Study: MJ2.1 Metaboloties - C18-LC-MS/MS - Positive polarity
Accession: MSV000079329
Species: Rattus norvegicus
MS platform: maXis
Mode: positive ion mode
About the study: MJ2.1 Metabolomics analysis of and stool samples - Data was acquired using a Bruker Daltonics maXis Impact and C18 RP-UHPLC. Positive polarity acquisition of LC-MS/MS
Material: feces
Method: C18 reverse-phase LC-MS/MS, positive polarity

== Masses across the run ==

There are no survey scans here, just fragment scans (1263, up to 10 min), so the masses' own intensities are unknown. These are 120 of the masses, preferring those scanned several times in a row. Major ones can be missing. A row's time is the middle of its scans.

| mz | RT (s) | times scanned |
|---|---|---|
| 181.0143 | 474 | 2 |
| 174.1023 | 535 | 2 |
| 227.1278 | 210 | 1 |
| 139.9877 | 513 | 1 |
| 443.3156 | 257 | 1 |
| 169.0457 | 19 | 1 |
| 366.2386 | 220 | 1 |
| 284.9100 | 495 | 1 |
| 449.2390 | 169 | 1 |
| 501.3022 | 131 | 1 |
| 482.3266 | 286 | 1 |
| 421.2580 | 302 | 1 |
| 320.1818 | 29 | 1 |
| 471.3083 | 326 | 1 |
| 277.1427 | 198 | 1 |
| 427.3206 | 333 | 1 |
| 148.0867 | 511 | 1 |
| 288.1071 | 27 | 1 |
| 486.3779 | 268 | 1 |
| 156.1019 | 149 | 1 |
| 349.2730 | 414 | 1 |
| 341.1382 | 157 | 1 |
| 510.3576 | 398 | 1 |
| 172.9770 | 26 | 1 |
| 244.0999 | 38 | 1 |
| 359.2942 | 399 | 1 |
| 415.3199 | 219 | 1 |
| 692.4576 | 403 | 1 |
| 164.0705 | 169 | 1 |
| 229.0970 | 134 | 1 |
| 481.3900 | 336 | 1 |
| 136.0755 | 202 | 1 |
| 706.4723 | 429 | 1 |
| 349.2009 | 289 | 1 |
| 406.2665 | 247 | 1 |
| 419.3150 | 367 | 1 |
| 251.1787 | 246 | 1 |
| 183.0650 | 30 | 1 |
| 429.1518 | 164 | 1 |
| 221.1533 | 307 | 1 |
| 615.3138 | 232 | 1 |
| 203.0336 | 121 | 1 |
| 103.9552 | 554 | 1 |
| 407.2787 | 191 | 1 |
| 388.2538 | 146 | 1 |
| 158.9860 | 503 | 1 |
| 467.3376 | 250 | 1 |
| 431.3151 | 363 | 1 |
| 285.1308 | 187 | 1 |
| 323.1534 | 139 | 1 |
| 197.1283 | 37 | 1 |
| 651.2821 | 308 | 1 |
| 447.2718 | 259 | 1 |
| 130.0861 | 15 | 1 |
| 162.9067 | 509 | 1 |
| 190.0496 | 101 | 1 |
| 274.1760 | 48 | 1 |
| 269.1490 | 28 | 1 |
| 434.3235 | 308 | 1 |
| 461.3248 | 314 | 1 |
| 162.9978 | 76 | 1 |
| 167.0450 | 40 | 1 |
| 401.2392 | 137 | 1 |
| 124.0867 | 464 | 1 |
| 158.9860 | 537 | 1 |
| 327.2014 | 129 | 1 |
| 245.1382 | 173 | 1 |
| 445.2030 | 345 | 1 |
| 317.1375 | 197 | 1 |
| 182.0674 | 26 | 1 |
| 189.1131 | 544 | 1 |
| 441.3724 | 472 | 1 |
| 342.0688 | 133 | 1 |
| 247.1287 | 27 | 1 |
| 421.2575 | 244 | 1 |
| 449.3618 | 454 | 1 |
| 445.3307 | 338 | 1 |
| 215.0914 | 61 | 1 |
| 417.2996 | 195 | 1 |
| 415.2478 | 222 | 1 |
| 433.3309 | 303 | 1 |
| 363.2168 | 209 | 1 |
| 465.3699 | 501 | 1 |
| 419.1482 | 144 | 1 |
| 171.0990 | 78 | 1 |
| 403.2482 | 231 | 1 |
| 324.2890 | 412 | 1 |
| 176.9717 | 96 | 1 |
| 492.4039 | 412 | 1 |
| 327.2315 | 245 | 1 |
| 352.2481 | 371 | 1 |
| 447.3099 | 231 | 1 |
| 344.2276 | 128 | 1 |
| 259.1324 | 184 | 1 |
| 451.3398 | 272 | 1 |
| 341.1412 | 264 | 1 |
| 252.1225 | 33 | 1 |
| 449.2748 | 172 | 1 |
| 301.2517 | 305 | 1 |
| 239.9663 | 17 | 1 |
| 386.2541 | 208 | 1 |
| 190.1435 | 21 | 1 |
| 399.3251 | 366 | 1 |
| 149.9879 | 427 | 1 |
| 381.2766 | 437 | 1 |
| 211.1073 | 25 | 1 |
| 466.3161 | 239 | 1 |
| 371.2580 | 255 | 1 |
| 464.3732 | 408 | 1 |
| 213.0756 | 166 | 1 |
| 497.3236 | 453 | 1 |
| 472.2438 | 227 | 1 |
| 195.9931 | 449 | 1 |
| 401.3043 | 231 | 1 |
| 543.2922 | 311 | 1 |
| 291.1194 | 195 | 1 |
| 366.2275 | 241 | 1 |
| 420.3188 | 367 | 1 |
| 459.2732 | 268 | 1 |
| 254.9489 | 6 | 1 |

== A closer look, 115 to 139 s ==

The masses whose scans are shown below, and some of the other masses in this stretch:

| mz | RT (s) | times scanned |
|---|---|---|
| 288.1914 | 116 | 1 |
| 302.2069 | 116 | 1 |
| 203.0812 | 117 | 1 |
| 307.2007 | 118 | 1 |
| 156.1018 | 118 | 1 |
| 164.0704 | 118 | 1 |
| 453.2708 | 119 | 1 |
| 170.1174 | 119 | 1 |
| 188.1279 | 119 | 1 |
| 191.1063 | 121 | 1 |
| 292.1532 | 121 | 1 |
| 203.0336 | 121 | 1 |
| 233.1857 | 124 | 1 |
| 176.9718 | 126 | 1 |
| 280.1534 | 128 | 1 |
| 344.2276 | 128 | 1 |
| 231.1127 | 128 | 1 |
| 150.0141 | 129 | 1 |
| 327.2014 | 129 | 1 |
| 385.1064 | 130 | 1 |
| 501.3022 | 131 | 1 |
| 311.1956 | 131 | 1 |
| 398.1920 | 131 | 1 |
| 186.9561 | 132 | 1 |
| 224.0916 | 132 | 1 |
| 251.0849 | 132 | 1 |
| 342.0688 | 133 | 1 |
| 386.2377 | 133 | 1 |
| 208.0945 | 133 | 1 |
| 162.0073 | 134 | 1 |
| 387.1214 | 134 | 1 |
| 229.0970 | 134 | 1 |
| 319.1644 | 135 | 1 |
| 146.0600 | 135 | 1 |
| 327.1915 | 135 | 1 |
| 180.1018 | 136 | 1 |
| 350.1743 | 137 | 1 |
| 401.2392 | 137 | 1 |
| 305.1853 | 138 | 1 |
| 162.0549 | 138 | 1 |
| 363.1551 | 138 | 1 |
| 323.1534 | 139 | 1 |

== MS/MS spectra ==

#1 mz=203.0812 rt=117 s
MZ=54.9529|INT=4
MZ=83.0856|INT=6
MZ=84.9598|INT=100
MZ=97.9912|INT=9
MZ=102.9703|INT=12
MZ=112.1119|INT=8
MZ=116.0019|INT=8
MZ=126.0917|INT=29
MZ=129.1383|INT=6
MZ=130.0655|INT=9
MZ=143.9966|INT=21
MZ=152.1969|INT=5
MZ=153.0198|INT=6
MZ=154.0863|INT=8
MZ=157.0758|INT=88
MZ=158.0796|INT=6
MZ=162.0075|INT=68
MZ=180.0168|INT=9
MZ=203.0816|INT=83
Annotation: Likely calcium adduct ion: CaC5H15N4O2+. (p = 0.64)

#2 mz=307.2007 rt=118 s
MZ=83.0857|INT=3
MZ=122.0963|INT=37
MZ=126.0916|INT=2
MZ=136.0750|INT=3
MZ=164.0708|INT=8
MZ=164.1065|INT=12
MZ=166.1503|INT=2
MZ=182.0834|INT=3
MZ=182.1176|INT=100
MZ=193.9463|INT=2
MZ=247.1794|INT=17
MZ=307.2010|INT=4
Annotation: Ion C17H27N2O3+, likely [M+H]+ of C17H26N2O3; structure open. (p = 0.79).
Assigned peaks: 122.0963: C8H12N+; 164.0708: C9H10NO2+; 164.1065: C10H14NO+; 182.1176: C10H16NO2+; 247.1794: C15H23N2O+; 307.2010: precursor

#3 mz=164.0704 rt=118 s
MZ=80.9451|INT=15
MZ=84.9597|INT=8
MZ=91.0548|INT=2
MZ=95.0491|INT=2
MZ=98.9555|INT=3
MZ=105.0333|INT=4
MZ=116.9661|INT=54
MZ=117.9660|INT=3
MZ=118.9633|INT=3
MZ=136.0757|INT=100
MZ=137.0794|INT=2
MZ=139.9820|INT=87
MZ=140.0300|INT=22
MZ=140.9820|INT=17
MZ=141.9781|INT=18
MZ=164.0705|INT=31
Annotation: Tentative composition C9H10NO2+. The call may need more than this one scan. Much of the strong signal is not assigned to this ion.

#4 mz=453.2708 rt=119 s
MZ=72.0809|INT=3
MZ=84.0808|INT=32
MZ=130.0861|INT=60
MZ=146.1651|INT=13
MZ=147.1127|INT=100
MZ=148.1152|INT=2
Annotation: By mass alone: 147.1127 C6H15N2O2+, 146.1651 C7H20N3+, 130.0861 C6H12NO2+, 84.0808 C5H10N+. Formula candidates: C22H37N4O6+ 0.34.

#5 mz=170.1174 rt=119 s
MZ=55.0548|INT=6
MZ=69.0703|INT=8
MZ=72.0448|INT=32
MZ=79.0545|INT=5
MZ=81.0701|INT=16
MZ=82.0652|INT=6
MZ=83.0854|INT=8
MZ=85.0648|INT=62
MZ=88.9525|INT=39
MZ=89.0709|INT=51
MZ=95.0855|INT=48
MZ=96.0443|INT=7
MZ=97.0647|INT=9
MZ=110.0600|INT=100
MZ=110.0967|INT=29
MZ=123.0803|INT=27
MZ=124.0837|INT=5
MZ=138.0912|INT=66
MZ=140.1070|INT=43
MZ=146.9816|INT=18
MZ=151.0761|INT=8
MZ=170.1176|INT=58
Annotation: Ion C9H16NO2+, likely [M+H]+ of C9H15NO2; structure open. (p = 0.81).
Assigned peaks: 55.0548: C4H7+; 69.0703: C5H9+; 72.0448: C3H6NO+; 79.0545: C6H7+; 81.0701: C6H9+; 82.0652: C5H8N+; 83.0854: C6H11+; 85.0648: C5H9O+; 95.0855: C7H11+; 96.0443: C5H6NO+; 97.0647: C6H9O+; 110.0600: C6H8NO+; 110.0967: C7H12N+; 123.0803: C8H11O+; 138.0912: C8H12NO+; 140.1070: C8H14NO+; 170.1176: precursor

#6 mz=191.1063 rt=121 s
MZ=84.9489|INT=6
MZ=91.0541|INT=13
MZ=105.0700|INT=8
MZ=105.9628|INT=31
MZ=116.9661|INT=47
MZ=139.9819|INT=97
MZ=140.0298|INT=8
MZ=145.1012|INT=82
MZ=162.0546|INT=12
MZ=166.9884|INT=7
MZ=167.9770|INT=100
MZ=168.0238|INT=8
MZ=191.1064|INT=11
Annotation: Tentative composition C12H15O2+. The call may need more than this one scan. Much of the strong signal is not assigned to this ion.

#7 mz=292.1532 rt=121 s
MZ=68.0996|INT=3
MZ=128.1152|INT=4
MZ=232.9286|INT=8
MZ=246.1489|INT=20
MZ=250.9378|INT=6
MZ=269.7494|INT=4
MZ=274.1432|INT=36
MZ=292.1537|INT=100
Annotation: Tentative composition C16H22NO4+. A better scan would help confirm this. (p = 0.81).
Assigned peaks: 246.1489: C15H20NO2+; 274.1432: C16H20NO3+; 292.1537: precursor
Ranked candidates for C16H21NO4 [M+H]+: 15% O=C1CC2CC3C(=O)C4(O)N5CCCC13C4(C2)C(O)CC5; 3% O=C1C=C2C(O)(CCCN3CCC4=CCC(O)CC423)CO1; 82% none of these

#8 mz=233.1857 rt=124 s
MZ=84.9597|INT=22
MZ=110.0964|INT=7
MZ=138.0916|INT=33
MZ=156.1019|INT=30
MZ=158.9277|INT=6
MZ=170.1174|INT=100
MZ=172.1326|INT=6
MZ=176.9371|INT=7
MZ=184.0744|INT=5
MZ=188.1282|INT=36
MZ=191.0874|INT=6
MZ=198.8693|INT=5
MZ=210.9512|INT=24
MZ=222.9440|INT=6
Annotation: Ion C11H25N2O3+, likely [M+NH4]+ of C11H21NO3; structure open. (p = 0.79).
Assigned peaks: 110.0964: C7H12N+; 138.0916: C8H12NO+; 156.1019: C8H14NO2+; 170.1174: C9H16NO2+; 172.1326: C9H18NO2+; 188.1282: C9H18NO3+

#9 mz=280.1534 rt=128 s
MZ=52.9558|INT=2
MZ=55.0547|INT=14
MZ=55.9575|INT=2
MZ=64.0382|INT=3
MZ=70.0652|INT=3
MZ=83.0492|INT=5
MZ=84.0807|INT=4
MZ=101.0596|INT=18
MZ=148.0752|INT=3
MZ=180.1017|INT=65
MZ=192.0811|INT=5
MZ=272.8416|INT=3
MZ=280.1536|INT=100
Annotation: Tentative composition C15H22NO4+. (p = 0.74).
Assigned peaks: 55.0547: C4H7+; 70.0652: C4H8N+; 83.0492: C5H7O+; 84.0807: C5H10N+; 101.0596: C5H9O2+; 148.0752: C9H10NO+; 180.1017: C10H14NO2+; 192.0811: C14H10N+; 280.1536: precursor

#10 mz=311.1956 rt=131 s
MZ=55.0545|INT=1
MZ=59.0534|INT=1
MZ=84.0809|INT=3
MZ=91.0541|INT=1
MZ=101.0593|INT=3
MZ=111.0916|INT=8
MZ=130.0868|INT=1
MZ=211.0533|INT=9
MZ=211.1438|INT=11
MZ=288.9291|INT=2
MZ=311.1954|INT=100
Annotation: By mass alone: 130.0868 C6H12NO2+, 111.0916 C6H11N2+, 91.0541 C7H7+, 84.0809 C5H10N+, 55.0545 C4H7+.

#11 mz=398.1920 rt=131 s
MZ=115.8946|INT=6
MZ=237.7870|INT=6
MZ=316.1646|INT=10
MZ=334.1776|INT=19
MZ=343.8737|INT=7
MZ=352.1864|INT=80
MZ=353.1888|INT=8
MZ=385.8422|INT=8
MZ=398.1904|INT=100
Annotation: Tentative composition C18H28N3O7+. A better scan would help confirm this. (p = 0.71).
Assigned peaks: 316.1646: C17H22N3O3+; 352.1864: C17H26N3O5+; 398.1904: precursor

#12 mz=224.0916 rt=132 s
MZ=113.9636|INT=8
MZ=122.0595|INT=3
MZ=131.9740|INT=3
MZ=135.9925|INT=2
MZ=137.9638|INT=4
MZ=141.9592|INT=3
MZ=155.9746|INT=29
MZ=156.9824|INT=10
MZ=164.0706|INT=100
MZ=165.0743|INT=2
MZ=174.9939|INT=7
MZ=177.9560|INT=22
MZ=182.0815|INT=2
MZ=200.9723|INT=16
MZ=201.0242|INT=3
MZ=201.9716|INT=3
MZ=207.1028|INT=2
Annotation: Ion C11H14NO4+, likely [M+H]+ of C11H13NO4; structure open. (p = 0.76).
Assigned peaks: 164.0706: C9H10NO2+

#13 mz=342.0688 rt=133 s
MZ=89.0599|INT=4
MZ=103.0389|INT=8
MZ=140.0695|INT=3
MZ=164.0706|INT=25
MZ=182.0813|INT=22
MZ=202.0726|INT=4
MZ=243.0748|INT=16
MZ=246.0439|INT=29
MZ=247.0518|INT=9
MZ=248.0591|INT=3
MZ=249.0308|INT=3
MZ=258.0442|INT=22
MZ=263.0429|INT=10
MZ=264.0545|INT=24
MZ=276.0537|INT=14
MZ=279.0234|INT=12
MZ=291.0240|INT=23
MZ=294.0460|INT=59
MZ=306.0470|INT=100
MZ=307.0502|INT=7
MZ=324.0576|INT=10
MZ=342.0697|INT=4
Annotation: Neutral losses: H2O to 324.0576, 2 H2O to 306.0470. By mass alone: 103.0389 C4H7O3+.

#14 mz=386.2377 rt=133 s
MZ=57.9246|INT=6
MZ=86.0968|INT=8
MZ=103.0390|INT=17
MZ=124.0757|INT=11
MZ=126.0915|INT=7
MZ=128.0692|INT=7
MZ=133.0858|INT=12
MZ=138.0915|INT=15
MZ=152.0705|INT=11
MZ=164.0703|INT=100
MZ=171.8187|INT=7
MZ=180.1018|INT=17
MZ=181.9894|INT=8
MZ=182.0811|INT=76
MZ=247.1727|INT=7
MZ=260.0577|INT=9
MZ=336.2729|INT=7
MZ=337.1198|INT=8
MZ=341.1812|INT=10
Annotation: Neutral losses: C2H7N to 341.1812. Formula candidates: C16H36NO9+ 0.59. If C16H36NO9+: assigned ions: 341.1812 C14H29O9+, 182.0811 C9H12NO3+, 180.1018 C10H14NO2+, 164.0703 C9H10NO2+, 152.0705 C8H10NO2+, 133.0858 C6H13O3+, 103.0390 C4H7O3+.

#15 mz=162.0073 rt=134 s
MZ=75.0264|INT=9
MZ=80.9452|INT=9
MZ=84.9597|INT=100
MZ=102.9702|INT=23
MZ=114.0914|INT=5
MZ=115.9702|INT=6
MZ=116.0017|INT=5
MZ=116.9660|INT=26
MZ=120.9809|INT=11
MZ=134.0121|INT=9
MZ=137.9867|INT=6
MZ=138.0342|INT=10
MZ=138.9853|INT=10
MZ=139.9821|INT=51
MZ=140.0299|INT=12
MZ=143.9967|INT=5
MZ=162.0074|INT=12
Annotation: Likely inorganic or metal-containing ion. (p = 0.80)

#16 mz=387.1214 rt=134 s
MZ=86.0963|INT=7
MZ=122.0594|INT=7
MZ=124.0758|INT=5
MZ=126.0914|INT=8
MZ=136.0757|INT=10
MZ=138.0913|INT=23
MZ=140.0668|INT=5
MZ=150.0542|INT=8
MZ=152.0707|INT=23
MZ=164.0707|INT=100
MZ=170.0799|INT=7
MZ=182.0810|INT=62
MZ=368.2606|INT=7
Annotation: By mass alone: 152.0707 C8H10NO2+, 138.0913 C8H12NO+, 136.0757 C8H10NO+, 126.0914 C7H12NO+, 124.0758 C7H10NO+, 86.0963 C5H12N+. Formula candidates: C19H20ClN4O3+ 0.16; C18H20N4O4P+ 0.08.

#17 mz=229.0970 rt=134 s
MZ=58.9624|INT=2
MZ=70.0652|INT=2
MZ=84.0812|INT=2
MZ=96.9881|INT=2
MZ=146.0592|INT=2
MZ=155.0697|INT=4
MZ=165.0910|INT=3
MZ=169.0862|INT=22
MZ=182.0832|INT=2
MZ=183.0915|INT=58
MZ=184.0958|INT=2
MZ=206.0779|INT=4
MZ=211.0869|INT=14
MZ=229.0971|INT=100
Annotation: Ion C13H13N2O2+, likely [M+H]+ of C13H12N2O2; structure open. (p = 0.81).
Assigned peaks: 70.0652: C4H8N+; 146.0592: C9H8NO+; 183.0915: C12H11N2+; 211.0869: C13H11N2O+; 229.0971: precursor
Ranked candidates for C13H12N2O2 [M+H]+: 44% 1,4,5,10-tetrahydrophenazine-1-carboxylic acid, O=C(O)C1C=CCC2=C1Nc1ccccc1N2; 8% CC1=NC(C(=O)O)Cc2c1[nH]c1ccccc21; 7% 2-(4,9-dihydro-3H-pyrido[3,4-b]indol-1-yl)acetic acid, O=C(O)CC1=NCCc2c1[nH]c1ccccc21; 6% OC1C2CC(c3nc4ccccc4nc32)C1O; 35% none of these

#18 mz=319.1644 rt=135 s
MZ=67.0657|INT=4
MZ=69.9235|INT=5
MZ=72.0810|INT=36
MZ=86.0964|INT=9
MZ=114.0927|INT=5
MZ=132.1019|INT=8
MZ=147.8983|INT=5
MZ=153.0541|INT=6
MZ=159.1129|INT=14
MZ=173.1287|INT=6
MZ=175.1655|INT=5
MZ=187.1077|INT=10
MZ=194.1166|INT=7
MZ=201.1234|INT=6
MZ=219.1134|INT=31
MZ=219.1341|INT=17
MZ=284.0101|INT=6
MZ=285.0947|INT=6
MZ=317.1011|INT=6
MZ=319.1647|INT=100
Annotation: Formula candidates: C17H23N2O4+ 0.64. If C17H23N2O4+: assigned ions: 219.1341 C9H19N2O4+, 219.1134 C12H15N2O2+, 201.1234 C9H17N2O3+, 194.1166 C11H16NO2+, 187.1077 C8H15N2O3+, 173.1287 C8H17N2O2+, 159.1129 C7H15N2O2+, 153.0541 C8H9O3+, 132.1019 C6H14NO2+, 86.0964 C5H12N+, 72.0810 C4H10N+.

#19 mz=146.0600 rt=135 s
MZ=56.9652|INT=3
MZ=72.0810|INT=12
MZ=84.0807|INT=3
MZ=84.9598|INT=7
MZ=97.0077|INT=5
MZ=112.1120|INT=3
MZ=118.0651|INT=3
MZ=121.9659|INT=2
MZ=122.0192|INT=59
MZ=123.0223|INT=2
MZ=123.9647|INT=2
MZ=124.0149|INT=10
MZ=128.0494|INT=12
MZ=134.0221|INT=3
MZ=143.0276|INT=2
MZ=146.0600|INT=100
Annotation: The ion is C9H8NO+.

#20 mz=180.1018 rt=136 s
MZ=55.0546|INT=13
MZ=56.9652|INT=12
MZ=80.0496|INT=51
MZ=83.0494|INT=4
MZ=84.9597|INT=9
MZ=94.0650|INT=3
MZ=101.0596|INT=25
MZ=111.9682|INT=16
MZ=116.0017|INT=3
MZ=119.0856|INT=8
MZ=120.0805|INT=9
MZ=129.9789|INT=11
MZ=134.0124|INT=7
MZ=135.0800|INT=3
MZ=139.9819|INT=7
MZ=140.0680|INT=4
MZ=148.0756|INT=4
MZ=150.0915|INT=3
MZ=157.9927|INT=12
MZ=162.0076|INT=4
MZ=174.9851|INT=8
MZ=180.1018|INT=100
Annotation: Tentative composition C10H14NO2+. (p = 0.84).
Assigned peaks: 55.0546: C4H7+; 80.0496: C5H6N+; 83.0494: C5H7O+; 94.0650: C6H8N+; 101.0596: C5H9O2+; 119.0856: C9H11+; 120.0805: C8H10N+; 135.0800: C9H11O+; 148.0756: C9H10NO+; 150.0915: C9H12NO+; 180.1018: precursor
Ranked candidates for C10H14NO2 [M]+: 24% carboxybutylpyridinium, O=C(O)CCCC[n+]1ccccc1; 76% none of these

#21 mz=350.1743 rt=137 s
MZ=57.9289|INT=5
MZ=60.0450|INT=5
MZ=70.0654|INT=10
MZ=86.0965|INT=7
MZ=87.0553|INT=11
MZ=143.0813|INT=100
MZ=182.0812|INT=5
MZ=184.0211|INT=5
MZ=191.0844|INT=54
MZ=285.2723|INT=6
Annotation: Ion C14H28N3O5S+, likely [M+H]+ of C14H27N3O5S; structure open. (p = 0.97). Likely class: Carboxylic acids and derivatives.
Assigned peaks: 60.0450: C2H6NO+; 70.0654: C4H8N+; 86.0965: C5H12N+; 87.0553: C3H7N2O+; 143.0813: C6H11N2O2+; 182.0812: C9H12NO3+; 184.0211: C11H6NS+; 191.0844: C7H15N2O2S+
Ranked candidates for C14H27N3O5S [M+H]+: 20% Ser-Met-Leu, CSCCC(NC(=O)C(N)CO)C(=O)NC(CC(C)C)C(=O)O; 10% Ser-Met-Ile, CCC(C)C(NC(=O)C(CCSC)NC(=O)C(N)CO)C(=O)O; 70% none of these

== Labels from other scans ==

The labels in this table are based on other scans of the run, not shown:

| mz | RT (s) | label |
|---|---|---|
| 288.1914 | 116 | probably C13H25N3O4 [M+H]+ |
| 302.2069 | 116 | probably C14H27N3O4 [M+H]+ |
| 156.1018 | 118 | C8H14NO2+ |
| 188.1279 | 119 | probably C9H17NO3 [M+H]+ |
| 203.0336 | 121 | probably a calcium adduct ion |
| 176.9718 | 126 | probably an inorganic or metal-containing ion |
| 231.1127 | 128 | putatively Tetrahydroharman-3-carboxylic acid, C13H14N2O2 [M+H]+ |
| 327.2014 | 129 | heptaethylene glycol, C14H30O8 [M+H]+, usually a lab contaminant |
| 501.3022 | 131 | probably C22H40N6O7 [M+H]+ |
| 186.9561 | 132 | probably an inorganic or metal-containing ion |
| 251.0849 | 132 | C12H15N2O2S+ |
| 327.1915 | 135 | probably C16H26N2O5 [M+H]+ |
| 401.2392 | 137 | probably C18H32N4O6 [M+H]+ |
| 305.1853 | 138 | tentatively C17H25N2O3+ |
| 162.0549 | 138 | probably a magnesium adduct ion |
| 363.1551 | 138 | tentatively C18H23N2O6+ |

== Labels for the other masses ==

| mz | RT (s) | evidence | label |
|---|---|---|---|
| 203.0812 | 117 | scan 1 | probably a calcium adduct ion |
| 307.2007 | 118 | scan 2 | probably C17H26N2O3 [M+H]+ |
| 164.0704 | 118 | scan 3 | tentatively C9H10NO2+ (the spectrum may be mixed) |
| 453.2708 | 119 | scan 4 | no label |
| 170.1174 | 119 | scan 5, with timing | probably [M+H-H2O]+ of the molecule that gives 188.1279 (C9H17NO3) |
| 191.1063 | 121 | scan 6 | tentatively C12H15O2+ (the spectrum may be mixed) |
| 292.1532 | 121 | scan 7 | tentatively C16H22NO4+ |
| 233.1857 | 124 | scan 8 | probably C11H21NO3 [M+NH4]+ |
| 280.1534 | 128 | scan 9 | tentatively C15H22NO4+ |
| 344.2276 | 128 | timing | probably [M+NH4]+ of the molecule that gives 327.2014 (heptaethylene glycol), usually a lab contaminant |
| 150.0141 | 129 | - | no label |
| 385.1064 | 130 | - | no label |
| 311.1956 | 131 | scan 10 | no label |
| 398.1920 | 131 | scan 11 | tentatively C18H28N3O7+ |
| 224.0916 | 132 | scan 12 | probably C11H13NO4 [M+H]+ |
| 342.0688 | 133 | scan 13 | no label |
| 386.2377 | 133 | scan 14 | no label |
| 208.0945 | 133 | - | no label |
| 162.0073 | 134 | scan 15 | probably an inorganic or metal-containing ion |
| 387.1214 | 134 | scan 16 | no label |
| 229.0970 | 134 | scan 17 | probably C13H12N2O2 [M+H]+ |
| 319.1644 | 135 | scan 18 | no label |
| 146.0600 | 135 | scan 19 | probably C9H8NO+ |
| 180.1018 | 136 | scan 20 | tentatively C10H14NO2+ |
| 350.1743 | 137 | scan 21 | probably C14H27N3O5S [M+H]+ |
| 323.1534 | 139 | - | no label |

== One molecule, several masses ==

- At 119 s, 2 masses probably come from one molecule, C9H17NO3: 188.1279 [M+H]+ and 170.1174 [M+H-H2O]+.
- At 129 s, 2 masses probably come from one molecule, heptaethylene glycol (C14H30O8), usually a lab contaminant: 327.2014 [M+H]+ and 344.2276 [M+NH4]+.